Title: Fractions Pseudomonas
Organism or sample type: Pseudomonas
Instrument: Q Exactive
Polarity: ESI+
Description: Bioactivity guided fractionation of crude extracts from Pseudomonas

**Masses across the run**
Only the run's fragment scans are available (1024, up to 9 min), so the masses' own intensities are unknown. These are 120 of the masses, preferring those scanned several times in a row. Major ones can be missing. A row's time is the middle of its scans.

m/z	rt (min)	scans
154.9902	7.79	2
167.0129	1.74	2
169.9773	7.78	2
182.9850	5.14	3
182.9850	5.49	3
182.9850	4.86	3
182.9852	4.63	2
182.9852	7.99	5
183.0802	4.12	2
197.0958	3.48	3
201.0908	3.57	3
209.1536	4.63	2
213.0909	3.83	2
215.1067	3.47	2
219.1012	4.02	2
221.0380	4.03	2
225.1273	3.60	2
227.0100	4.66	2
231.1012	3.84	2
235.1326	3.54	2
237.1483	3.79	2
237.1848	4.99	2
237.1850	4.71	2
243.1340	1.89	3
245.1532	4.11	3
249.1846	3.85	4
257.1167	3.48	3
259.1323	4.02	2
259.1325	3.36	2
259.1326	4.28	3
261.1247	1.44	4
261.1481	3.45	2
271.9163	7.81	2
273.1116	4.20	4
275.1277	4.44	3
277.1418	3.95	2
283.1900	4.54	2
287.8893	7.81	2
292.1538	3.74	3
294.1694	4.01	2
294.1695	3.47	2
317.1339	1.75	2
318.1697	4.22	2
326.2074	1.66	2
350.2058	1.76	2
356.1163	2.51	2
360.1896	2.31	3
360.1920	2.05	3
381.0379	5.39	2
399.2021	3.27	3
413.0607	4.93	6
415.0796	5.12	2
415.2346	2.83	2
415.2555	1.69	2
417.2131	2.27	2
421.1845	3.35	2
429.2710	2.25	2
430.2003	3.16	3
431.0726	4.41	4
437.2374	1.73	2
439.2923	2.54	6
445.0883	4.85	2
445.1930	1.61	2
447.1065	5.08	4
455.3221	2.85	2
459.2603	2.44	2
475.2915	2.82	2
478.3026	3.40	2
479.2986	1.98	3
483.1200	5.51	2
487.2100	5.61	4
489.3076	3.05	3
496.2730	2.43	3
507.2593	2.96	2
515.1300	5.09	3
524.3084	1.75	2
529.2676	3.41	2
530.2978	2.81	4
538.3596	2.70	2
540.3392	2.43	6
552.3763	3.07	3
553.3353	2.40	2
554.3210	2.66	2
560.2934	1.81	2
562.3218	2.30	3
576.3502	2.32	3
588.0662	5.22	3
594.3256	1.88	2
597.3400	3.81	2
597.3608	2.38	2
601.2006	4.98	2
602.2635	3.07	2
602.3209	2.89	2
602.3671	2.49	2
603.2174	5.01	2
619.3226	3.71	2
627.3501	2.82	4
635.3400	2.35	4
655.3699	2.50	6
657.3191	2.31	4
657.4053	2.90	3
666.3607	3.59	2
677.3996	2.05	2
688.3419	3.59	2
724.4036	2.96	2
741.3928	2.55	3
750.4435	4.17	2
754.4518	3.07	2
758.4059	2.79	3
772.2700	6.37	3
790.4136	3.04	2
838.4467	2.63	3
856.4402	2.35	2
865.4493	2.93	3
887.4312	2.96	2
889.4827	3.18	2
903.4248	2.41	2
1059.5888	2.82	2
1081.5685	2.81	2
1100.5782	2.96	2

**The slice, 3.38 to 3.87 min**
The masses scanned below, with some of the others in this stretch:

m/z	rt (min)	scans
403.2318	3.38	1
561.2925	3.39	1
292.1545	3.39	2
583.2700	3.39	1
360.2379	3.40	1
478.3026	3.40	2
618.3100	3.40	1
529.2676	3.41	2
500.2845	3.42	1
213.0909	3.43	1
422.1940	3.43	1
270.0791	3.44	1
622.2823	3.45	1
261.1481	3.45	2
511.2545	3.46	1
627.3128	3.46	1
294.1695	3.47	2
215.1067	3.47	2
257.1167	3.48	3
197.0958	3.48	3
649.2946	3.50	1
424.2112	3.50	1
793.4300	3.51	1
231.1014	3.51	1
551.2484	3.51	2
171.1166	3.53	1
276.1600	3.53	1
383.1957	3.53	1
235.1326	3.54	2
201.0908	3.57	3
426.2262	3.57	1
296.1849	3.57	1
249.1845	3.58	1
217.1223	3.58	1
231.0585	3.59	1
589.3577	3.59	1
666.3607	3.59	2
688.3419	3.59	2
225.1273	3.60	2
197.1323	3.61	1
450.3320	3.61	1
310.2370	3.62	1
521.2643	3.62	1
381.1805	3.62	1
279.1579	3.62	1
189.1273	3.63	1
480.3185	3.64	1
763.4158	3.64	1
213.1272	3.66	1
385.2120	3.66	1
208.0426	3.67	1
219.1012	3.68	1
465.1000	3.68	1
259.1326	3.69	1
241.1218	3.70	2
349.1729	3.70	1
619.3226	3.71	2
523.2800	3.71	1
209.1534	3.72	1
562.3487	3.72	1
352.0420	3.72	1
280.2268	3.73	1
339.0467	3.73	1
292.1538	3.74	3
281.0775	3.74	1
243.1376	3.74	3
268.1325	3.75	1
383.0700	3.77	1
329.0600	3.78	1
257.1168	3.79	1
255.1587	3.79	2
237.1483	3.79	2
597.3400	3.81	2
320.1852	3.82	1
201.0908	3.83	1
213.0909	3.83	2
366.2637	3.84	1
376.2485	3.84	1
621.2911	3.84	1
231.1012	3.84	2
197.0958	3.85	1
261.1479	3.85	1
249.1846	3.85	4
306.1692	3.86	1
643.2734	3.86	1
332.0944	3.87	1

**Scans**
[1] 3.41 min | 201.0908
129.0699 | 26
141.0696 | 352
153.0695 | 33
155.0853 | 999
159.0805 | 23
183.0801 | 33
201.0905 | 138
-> The ion is C13H13O2+. Estimated probability 1.00.
Peak formulas, by exact mass:
- 201.0905 = precursor
- 155.0853 = C12H11+ loss of CH2O2
- 141.0696 = C11H9+ loss of C2H4O2

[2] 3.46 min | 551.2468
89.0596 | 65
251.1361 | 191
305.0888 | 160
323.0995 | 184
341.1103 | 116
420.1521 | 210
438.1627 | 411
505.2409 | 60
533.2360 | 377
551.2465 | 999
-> C27H36N4NaO7+; most likely C27H36N4O7 as [M+Na]+. No structure assigned. Estimated probability 0.85.
Peak formulas, by exact mass:
- 551.2465 = precursor
- 533.2360 = C27H34N4NaO6+ loss of H2O
- 505.2409 = C26H34N4NaO5+ loss of CH2O2
- 438.1627 = C21H25N3NaO6+
- 420.1521 = C21H23N3NaO5+

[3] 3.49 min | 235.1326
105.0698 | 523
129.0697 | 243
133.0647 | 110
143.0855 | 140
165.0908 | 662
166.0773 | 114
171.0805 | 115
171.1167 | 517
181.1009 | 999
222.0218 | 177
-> The ion is C14H19O3+. Estimated probability 1.00.
Peak formulas, by exact mass:
- 181.1009 = C14H13+ loss of 3 H2O
- 171.1167 = C13H15+ loss of CH2O2 + H2O
- 171.0805 = C12H11O+
- 166.0773 = C13H10+•
- 165.0908 = C10H13O2+ loss of C4H6O
- 143.0855 = C11H11+ loss of C3H8O3
- 133.0647 = C9H9O+
- 129.0697 = C10H9+
- 105.0698 = C8H9+

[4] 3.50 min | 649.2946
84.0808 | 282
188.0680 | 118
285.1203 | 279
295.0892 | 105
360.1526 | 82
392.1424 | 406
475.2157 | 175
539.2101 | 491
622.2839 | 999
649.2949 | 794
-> Losses from the precursor: HCN to 622.2839. Low-mass fragments fit 84.0808 C5H10N+. Often a marker: 84.0808 (lysine or pipecolate immonium); isomers are possible. Formula: undetermined. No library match.

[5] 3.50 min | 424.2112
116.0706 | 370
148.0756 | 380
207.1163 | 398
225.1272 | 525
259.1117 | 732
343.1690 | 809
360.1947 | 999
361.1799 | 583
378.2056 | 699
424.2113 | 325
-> C25H30NO5+; most likely C25H29NO5 as [M+H]+. No structure assigned. Estimated probability 0.73.
Peak formulas, by exact mass:
- 424.2113 = precursor
- 378.2056 = C24H28NO3+ loss of CH2O2
- 361.1799 = C24H25O3+ loss of CH5NO2
- 360.1947 = C24H26NO2+ loss of CH2O2 + H2O
- 343.1690 = C24H23O2+
- 259.1117 = C19H15O+
- 225.1272 = C16H17O+
- 207.1163 = C16H15+
- 148.0756 = C9H10NO+
- 116.0706 = C5H10NO2+

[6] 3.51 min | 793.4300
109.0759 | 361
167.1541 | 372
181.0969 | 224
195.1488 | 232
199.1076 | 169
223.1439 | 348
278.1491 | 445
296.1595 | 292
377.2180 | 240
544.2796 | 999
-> Low-mass fragments fit 167.1541 C10H19N2+, 109.0759 C6H9N2+. Formula: undetermined. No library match.

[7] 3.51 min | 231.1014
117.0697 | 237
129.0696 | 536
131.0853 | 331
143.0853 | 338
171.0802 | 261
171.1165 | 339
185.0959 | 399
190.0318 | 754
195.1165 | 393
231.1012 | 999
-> The ion is C14H15O3+. Estimated probability 0.93.
Peak formulas, by exact mass:
- 231.1012 = precursor
- 185.0959 = C13H13O+ loss of CH2O2
- 171.0802 = C12H11O+ loss of C2H4O2
- 143.0853 = C11H11+ loss of C3H4O3
- 131.0853 = C10H11+
- 129.0696 = C10H9+
- 117.0697 = C9H9+

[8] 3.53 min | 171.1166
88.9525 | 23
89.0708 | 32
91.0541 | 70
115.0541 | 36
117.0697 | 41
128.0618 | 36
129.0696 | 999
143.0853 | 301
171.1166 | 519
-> The ion is C13H15+. Estimated probability 0.99.
Peak formulas, by exact mass:
- 171.1166 = precursor
- 143.0853 = C11H11+ loss of C2H4
- 129.0696 = C10H9+ loss of C3H6
- 117.0697 = C9H9+ loss of C4H6
- 91.0541 = C7H7+ loss of C6H8

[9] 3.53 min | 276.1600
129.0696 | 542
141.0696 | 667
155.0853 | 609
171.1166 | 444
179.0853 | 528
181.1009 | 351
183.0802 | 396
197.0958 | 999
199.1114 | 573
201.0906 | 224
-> Formula only (level 4): C16H21NO3, [M+H]+.
Peak formulas, by exact mass:
- 201.0906 = C13H13O2+ loss of C3H9NO
- 199.1114 = C14H15O+ loss of C2H7NO2
- 197.0958 = C14H13O+
- 183.0802 = C13H11O+
- 181.1009 = C14H13+
- 179.0853 = C14H11+
- 171.1166 = C13H15+
- 155.0853 = C12H11+
- 141.0696 = C11H9+
- 129.0696 = C10H9+

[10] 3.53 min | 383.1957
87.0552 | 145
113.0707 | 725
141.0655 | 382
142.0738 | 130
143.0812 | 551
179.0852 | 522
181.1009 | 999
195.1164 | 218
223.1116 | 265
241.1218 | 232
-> C22H27N2O4+; most likely C22H26N2O4 as [M+H]+. No structure assigned. Estimated probability 0.81.
Peak formulas, by exact mass:
- 241.1218 = C16H17O2+
- 223.1116 = C16H15O+
- 195.1164 = C15H15+
- 181.1009 = C14H13+
- 179.0852 = C14H11+
- 143.0812 = C6H11N2O2+
- 141.0655 = C6H9N2O2+
- 113.0707 = C5H9N2O+
- 87.0552 = C3H7N2O+

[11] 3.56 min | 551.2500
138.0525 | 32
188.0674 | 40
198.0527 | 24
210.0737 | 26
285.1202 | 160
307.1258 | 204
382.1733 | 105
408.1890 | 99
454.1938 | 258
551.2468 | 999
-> C27H36N4NaO7+; most likely C27H36N4O7 as [M+Na]+. No structure assigned. This scan alone may not settle the call. Estimated probability 0.76.
Peak formulas, by exact mass:
- 551.2468 = precursor
- 454.1938 = C22H29N3NaO6+ loss of C5H7NO
- 408.1890 = C21H27N3NaO4+
- 382.1733 = C19H25N3NaO4+
- 210.0737 = C8H13NNaO4+
- 198.0527 = C10H9NNaO2+
- 138.0525 = C5H9NNaO2+

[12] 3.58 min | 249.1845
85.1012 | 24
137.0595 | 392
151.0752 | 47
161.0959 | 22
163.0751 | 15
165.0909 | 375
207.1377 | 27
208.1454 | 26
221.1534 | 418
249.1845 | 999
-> The ion is C16H25O2+. Estimated probability 1.00.
Peak formulas, by exact mass:
- 249.1845 = precursor
- 221.1534 = C14H21O2+ loss of C2H4
- 207.1377 = C13H19O2+ loss of C3H6
- 165.0909 = C10H13O2+ loss of C6H12
- 161.0959 = C11H13O+ loss of C5H12O
- 151.0752 = C9H11O2+ loss of C7H14
- 137.0595 = C8H9O2+
- 85.1012 = C6H13+

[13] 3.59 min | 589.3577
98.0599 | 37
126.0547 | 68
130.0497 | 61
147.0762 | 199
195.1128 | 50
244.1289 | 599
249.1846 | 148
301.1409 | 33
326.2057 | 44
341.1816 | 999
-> Low-mass fragments fit 147.0762 C5H11N2O3+, 130.0497 C5H8NO3+. Formula: undetermined. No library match.

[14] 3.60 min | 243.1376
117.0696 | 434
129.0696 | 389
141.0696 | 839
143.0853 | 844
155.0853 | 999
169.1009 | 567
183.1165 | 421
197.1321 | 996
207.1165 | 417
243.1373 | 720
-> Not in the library, but it fragments like Dehydrocostus lactone (C=C1C(=O)OC2C1CCC(=C)C1CCC(=C)C12) offset by +12.0000 = +C. (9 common, 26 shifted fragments) Formula C16H18O2, [M+H]+. Treat the relationship as a lead only.
Peak formulas, by exact mass:
- 243.1373 = precursor
- 207.1165 = C16H15+ loss of 2 H2O
- 197.1321 = C15H17+ loss of CH2O2
- 183.1165 = C14H15+ loss of C2H4O2
- 169.1009 = C13H13+ loss of C3H6O2
- 155.0853 = C12H11+ loss of C4H8O2
- 143.0853 = C11H11+
- 141.0696 = C11H9+
- 129.0696 = C10H9+
- 117.0696 = C9H9+

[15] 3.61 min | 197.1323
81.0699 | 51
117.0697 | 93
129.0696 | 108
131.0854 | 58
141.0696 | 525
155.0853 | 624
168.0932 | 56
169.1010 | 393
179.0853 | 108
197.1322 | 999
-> The ion is C15H17+. Estimated probability 1.00.
Peak formulas, by exact mass:
- 197.1322 = precursor
- 169.1010 = C13H13+ loss of C2H4
- 155.0853 = C12H11+ loss of C3H6
- 141.0696 = C11H9+ loss of C4H8
- 131.0854 = C10H11+ loss of C5H6
- 129.0696 = C10H9+ loss of C5H8
- 117.0697 = C9H9+ loss of C6H8
- 81.0699 = C6H9+

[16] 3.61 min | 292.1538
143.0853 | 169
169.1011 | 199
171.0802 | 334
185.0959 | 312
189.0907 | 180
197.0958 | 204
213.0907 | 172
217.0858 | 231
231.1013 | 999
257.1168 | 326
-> The ion is C16H22NO4+. Estimated probability 0.99.
Peak formulas, by exact mass:
- 257.1168 = C16H17O3+ loss of H2O + NH3
- 231.1013 = C14H15O3+ loss of C2H7NO
- 217.0858 = C13H13O3+ loss of C3H9NO
- 213.0907 = C14H13O2+
- 197.0958 = C14H13O+
- 189.0907 = C12H13O2+
- 185.0959 = C13H13O+
- 171.0802 = C12H11O+
- 169.1011 = C13H13+
- 143.0853 = C11H11+

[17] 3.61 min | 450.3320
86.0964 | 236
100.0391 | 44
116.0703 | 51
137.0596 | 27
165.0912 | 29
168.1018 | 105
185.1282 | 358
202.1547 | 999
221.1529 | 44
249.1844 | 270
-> Ranked ion formulas (unconfirmed): C25H44N3O4+, score 0.83. If right, neutral C25H43N3O4, [M+H]+. Assuming C25H44N3O4+: peaks explained: 249.1844 C16H25O2+, 221.1529 C14H21O2+, 202.1547 C9H20N3O2+, 185.1282 C9H17N2O2+, 168.1018 C9H14NO2+, 116.0703 C5H10NO2+, 100.0391 C4H6NO2+, 86.0964 C5H12N+. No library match.

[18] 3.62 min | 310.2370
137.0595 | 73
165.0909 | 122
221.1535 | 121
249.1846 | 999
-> Tentative composition C18H32NO3+. Estimated probability 0.67.
Peak formulas, by exact mass:
- 249.1846 = C16H25O2+ loss of C2H7NO
- 221.1535 = C14H21O2+ loss of C4H11NO
- 165.0909 = C10H13O2+
- 137.0595 = C8H9O2+

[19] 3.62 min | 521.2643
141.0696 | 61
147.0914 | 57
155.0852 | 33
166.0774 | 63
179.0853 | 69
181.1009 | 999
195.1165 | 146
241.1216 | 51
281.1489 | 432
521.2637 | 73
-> Low-mass fragments fit 147.0914 C9H11N2+, 141.0696 C11H9+. Ranked ion formulas (unconfirmed): C30H37N2O6+, score 0.48. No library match.

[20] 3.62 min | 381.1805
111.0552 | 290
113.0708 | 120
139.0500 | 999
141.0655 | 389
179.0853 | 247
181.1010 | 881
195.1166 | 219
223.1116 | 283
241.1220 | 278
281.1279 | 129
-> The ion is C22H25N2O4+. Estimated probability 1.00.
Peak formulas, by exact mass:
- 281.1279 = C17H17N2O2+
- 241.1220 = C16H17O2+
- 223.1116 = C16H15O+
- 195.1166 = C15H15+
- 181.1010 = C14H13+
- 179.0853 = C14H11+
- 141.0655 = C6H9N2O2+
- 139.0500 = C6H7N2O2+
- 113.0708 = C5H9N2O+
- 111.0552 = C5H7N2O+

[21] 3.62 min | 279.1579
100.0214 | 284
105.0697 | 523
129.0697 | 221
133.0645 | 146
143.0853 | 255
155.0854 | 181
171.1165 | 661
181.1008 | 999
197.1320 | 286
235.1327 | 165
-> Tentative composition C16H23O4+. This ion alone may not settle the call. Estimated probability 0.81.
Peak formulas, by exact mass:
- 235.1327 = C14H19O3+ loss of C2H4O
- 197.1320 = C15H17+
- 181.1008 = C14H13+
- 171.1165 = C13H15+
- 143.0853 = C11H11+
- 133.0645 = C9H9O+
- 129.0697 = C10H9+
- 105.0697 = C8H9+

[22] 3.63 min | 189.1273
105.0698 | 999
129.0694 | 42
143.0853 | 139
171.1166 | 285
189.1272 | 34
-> The ion is C13H17O+. Estimated probability 1.00.
Peak formulas, by exact mass:
- 189.1272 = precursor
- 171.1166 = C13H15+ loss of H2O
- 143.0853 = C11H11+ loss of C2H6O
- 129.0694 = C10H9+ loss of C3H8O
- 105.0698 = C8H9+ loss of C5H8O

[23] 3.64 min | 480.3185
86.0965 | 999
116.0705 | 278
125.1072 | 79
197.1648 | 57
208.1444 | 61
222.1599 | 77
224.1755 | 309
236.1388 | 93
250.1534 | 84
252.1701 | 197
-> Low-mass fragments fit 125.1072 C7H13N2+, 116.0705 C5H10NO2+, 86.0965 C5H12N+. Often a marker: 86.0965 (leucine or isoleucine immonium); isomers are possible. Formula: undetermined. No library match.

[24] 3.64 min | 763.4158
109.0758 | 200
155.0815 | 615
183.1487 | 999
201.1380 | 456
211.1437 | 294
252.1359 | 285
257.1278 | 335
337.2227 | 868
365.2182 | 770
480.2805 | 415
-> Low-mass fragments fit 155.0815 C7H11N2O2+, 109.0758 C6H9N2+. Formula: undetermined. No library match.

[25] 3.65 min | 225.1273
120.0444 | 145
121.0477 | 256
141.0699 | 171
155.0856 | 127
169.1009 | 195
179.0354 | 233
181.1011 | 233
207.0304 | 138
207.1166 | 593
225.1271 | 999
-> The ion is C16H17O+. Estimated probability 1.00.
Peak formulas, by exact mass:
- 225.1271 = precursor
- 207.1166 = C16H15+ loss of H2O
- 181.1011 = C14H13+ loss of C2H4O
- 169.1009 = C13H13+ loss of C3H4O
- 155.0856 = C12H11+ loss of C4H6O
- 141.0699 = C11H9+ loss of C5H8O

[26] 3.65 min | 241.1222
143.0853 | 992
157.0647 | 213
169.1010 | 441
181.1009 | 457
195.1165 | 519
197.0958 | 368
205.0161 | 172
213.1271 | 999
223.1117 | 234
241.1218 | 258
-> The ion is C16H17O2+. Estimated probability 1.00.
Peak formulas, by exact mass:
- 241.1218 = precursor
- 223.1117 = C16H15O+ loss of H2O
- 213.1271 = C15H17O+ loss of CO
- 197.0958 = C14H13O+ loss of C2H4O
- 195.1165 = C15H15+ loss of CH2O2
- 181.1009 = C14H13+ loss of C2H4O2
- 169.1010 = C13H13+ loss of C3H4O2
- 157.0647 = C11H9O+ loss of C5H8O
- 143.0853 = C11H11+ loss of C5H6O2

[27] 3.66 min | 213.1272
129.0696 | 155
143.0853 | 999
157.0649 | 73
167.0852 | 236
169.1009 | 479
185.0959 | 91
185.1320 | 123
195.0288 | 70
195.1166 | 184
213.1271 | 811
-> The ion is C15H17O+. Estimated probability 1.00.
Peak formulas, by exact mass:
- 213.1271 = precursor
- 195.1166 = C15H15+ loss of H2O
- 185.1320 = C14H17+ loss of CO
- 185.0959 = C13H13O+ loss of C2H4
- 169.1009 = C13H13+ loss of C2H4O
- 167.0852 = C13H11+ loss of C2H6O
- 157.0649 = C11H9O+ loss of C4H8
- 143.0853 = C11H11+ loss of C4H6O
- 129.0696 = C10H9+ loss of C5H8O

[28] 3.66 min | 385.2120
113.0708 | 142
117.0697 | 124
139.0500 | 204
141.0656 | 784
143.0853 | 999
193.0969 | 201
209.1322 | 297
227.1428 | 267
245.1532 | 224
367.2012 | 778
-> The ion is C22H29N2O4+. Estimated probability 1.00.
Peak formulas, by exact mass:
- 367.2012 = C22H27N2O3+ loss of H2O
- 245.1532 = C16H21O2+
- 227.1428 = C16H19O+
- 209.1322 = C16H17+
- 193.0969 = C10H13N2O2+
- 143.0853 = C11H11+
- 141.0656 = C6H9N2O2+
- 139.0500 = C6H7N2O2+
- 117.0697 = C9H9+
- 113.0708 = C5H9N2O+

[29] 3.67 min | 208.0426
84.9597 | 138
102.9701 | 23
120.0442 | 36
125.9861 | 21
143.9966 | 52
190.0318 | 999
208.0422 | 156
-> C10H10NO2S+; most likely C10H9NO2S as [M+H]+. No structure assigned. Estimated probability 0.94. Class: Azoles.
Peak formulas, by exact mass:
- 208.0422 = precursor
- 190.0318 = C10H8NOS+ loss of H2O
Ranked candidates for C10H9NO2S [M+H]+:
- Aeruginol, OCc1csc(-c2ccccc2O)n1: 0.43
- 4-[4-(hydroxymethyl)-1,3-thiazol-2-yl]phenol, OCc1csc(-c2ccc(O)cc2)n1: 0.10
- not listed: 0.47

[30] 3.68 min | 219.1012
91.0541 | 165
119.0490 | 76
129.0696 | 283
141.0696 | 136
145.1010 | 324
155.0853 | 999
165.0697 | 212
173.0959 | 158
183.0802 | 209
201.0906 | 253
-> The ion is C13H15O3+. Estimated probability 1.00.
Peak formulas, by exact mass:
- 201.0906 = C13H13O2+ loss of H2O
- 183.0802 = C13H11O+ loss of 2 H2O
- 173.0959 = C12H13O+ loss of CH2O2
- 165.0697 = C13H9+ loss of 3 H2O
- 155.0853 = C12H11+ loss of CH2O2 + H2O
- 145.1010 = C11H13+ loss of C2H2O3
- 141.0696 = C11H9+ loss of C2H6O3
- 129.0696 = C10H9+ loss of C3H6O3
- 119.0490 = C8H7O+
- 91.0541 = C7H7+

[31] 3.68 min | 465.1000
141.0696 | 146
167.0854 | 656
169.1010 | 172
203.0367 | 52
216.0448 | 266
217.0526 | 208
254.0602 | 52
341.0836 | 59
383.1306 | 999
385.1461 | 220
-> Low-mass fragments fit 169.1010 C13H13+, 141.0696 C11H9+. Formula: undetermined. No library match.

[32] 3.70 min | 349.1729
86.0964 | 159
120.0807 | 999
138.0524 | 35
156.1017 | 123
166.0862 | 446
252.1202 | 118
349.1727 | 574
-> Low-mass fragments fit 120.0807 C8H10N+, 86.0964 C5H12N+. Often a marker: 120.0807 (phenylalanine immonium), 86.0964 (leucine or isoleucine immonium); isomers are possible. Ranked ion formulas (unconfirmed): C16H26N2NaO5+, score 0.08. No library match.

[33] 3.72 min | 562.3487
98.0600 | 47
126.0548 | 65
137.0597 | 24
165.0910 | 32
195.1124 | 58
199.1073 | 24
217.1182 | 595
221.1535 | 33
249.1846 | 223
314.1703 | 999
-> Ranked ion formulas (unconfirmed): C30H48N3O7+, score 0.36. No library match.

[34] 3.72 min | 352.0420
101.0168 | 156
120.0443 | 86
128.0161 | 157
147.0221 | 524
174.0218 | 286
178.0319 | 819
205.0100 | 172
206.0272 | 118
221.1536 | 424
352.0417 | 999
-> C14H14N3O4S2+; most likely C14H13N3O4S2 as [M+H]+. No structure assigned. Estimated probability 0.98. Class: Carboxylic acids and derivatives.
Peak formulas, by exact mass:
- 352.0417 = precursor
- 206.0272 = C10H8NO2S+
- 205.0100 = C6H9N2O2S2+
- 178.0319 = C9H8NOS+
- 174.0218 = C6H8NO3S+
- 128.0161 = C5H6NOS+
- 120.0443 = C7H6NO+
- 101.0168 = C3H5N2S+
Ranked candidates for C14H13N3O4S2 [M+H]+:
- O=C(O)C1CSC(NC(=O)C2CSC(c3ccccc3O)=N2)=N1 (in silico): 0.12
- not listed: 0.88

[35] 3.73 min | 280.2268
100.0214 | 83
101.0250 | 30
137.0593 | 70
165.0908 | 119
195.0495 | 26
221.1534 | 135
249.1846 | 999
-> The ion is C17H30NO2+. Estimated probability 0.97.
Peak formulas, by exact mass:
- 249.1846 = C16H25O2+ loss of CH5N
- 221.1534 = C14H21O2+ loss of C3H9N
- 165.0908 = C10H13O2+
- 137.0593 = C8H9O2+

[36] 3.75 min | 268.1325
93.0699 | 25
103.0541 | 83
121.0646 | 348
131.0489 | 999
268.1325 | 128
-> The ion is C17H18NO2+. Estimated probability 1.00. Class: Cinnamic acids and derivatives.
Peak formulas, by exact mass:
- 268.1325 = precursor
- 131.0489 = C9H7O+
- 121.0646 = C8H9O+
- 103.0541 = C8H7+

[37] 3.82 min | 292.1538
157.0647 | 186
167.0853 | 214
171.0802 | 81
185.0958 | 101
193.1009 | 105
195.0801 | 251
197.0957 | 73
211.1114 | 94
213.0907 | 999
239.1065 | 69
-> The ion is C16H22NO4+. Estimated probability 1.00.
Peak formulas, by exact mass:
- 239.1065 = C16H15O2+ loss of 2 H2O + NH3
- 213.0907 = C14H13O2+
- 211.1114 = C15H15O+
- 197.0957 = C14H13O+
- 195.0801 = C14H11O+
- 193.1009 = C15H13+
- 185.0958 = C13H13O+
- 171.0802 = C12H11O+
- 167.0853 = C13H11+
- 157.0647 = C11H9O+

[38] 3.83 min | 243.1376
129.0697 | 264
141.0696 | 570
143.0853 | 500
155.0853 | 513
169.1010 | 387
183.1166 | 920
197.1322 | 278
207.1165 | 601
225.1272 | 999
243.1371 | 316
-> The ion is C16H19O2+. Estimated probability 1.00.
Peak formulas, by exact mass:
- 243.1371 = precursor
- 225.1272 = C16H17O+ loss of H2O
- 207.1165 = C16H15+ loss of 2 H2O
- 197.1322 = C15H17+ loss of CH2O2
- 183.1166 = C14H15+ loss of C2H4O2
- 169.1010 = C13H13+ loss of C3H6O2
- 155.0853 = C12H11+ loss of C4H8O2
- 143.0853 = C11H11+
- 141.0696 = C11H9+
- 129.0697 = C10H9+

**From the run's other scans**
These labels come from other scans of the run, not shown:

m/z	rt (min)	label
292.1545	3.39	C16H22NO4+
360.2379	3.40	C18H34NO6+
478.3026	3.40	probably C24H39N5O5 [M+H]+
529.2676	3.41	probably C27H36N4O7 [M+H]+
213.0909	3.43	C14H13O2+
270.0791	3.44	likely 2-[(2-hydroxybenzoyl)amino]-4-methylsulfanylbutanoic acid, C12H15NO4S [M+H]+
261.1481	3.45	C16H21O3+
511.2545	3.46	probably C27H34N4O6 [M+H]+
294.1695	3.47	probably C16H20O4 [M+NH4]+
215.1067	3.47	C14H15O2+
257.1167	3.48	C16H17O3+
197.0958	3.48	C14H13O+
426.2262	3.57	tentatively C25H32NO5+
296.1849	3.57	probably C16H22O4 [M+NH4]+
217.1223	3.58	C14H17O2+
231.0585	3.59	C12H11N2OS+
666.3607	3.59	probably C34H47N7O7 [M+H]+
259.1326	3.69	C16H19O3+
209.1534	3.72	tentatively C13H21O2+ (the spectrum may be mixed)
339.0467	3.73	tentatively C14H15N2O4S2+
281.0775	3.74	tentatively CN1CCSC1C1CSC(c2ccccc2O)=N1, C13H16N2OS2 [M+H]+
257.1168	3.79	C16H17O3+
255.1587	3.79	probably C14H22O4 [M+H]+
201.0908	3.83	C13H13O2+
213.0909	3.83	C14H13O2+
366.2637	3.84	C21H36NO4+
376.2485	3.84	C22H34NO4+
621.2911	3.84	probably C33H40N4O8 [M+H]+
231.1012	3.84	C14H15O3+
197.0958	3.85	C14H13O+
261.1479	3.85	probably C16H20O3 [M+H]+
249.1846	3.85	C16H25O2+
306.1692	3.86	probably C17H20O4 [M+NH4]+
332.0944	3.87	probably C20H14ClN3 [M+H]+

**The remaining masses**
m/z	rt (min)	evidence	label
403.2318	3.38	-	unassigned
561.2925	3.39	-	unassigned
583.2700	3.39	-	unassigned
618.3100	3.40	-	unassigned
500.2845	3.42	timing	probably [M+Na]+ of the molecule that gives 478.3026 (C24H39N5O5)
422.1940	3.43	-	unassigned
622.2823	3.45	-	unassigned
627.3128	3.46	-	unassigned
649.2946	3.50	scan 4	unassigned
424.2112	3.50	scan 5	probably C25H29NO5 [M+H]+
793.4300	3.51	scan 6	unassigned
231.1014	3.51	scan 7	C14H15O3+
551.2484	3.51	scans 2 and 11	probably C27H36N4O7 [M+Na]+
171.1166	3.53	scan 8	C13H15+
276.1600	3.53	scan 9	probably C16H21NO3 [M+H]+
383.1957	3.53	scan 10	probably C22H26N2O4 [M+H]+
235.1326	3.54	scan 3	C14H19O3+
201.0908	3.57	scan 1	C13H13O2+
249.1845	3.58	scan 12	C16H25O2+
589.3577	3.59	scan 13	unassigned
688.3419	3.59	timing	probably [M+Na]+ of the molecule that gives 666.3607 (C34H47N7O7)
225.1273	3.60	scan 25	C16H17O+
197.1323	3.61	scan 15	C15H17+
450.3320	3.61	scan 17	unassigned
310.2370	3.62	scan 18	tentatively C18H32NO3+
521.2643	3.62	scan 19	unassigned
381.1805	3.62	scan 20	C22H25N2O4+
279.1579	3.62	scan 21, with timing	probably [M+H]+ of the molecule that gives 296.1849 (C16H22O4)
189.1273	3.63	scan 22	C13H17O+
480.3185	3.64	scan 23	unassigned
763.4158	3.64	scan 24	unassigned
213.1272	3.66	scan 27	C15H17O+
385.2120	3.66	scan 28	C22H29N2O4+
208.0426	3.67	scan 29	probably C10H9NO2S [M+H]+
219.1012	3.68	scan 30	C13H15O3+
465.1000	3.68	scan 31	unassigned
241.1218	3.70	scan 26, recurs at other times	C16H17O2+ (perhaps background, or a peak's tail)
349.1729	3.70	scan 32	unassigned
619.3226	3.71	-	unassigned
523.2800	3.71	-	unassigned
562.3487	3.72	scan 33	unassigned
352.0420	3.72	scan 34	probably C14H13N3O4S2 [M+H]+
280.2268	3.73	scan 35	C17H30NO2+
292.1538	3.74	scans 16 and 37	C16H22NO4+
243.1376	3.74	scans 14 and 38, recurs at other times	probably C16H18O2 [M+H]+ (perhaps background, or a peak's tail)
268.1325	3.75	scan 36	C17H18NO2+
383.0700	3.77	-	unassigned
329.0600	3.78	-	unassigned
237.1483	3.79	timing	probably [M+H-H2O]+ of the molecule that gives 255.1587 (C14H22O4)
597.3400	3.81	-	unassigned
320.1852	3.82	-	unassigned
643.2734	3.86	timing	probably [M+Na]+ of the molecule that gives 621.2911 (C33H40N4O8)

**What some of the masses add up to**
- At 3.40 min, 2 masses probably come from one molecule, C24H39N5O5: 478.3026 [M+H]+ and 500.2845 [M+Na]+.
- At 3.57 min, 2 masses probably come from one molecule, C16H22O4: 296.1849 [M+NH4]+ and 279.1579 [M+H]+.
- At 3.59 min, 2 masses probably come from one molecule, C34H47N7O7: 666.3607 [M+H]+ and 688.3419 [M+Na]+.
- At 3.79 min, 2 masses probably come from one molecule, C14H22O4: 255.1587 [M+H]+ and 237.1483 [M+H-H2O]+.
- At 3.84 min, 2 masses probably come from one molecule, C33H40N4O8: 621.2911 [M+H]+ and 643.2734 [M+Na]+.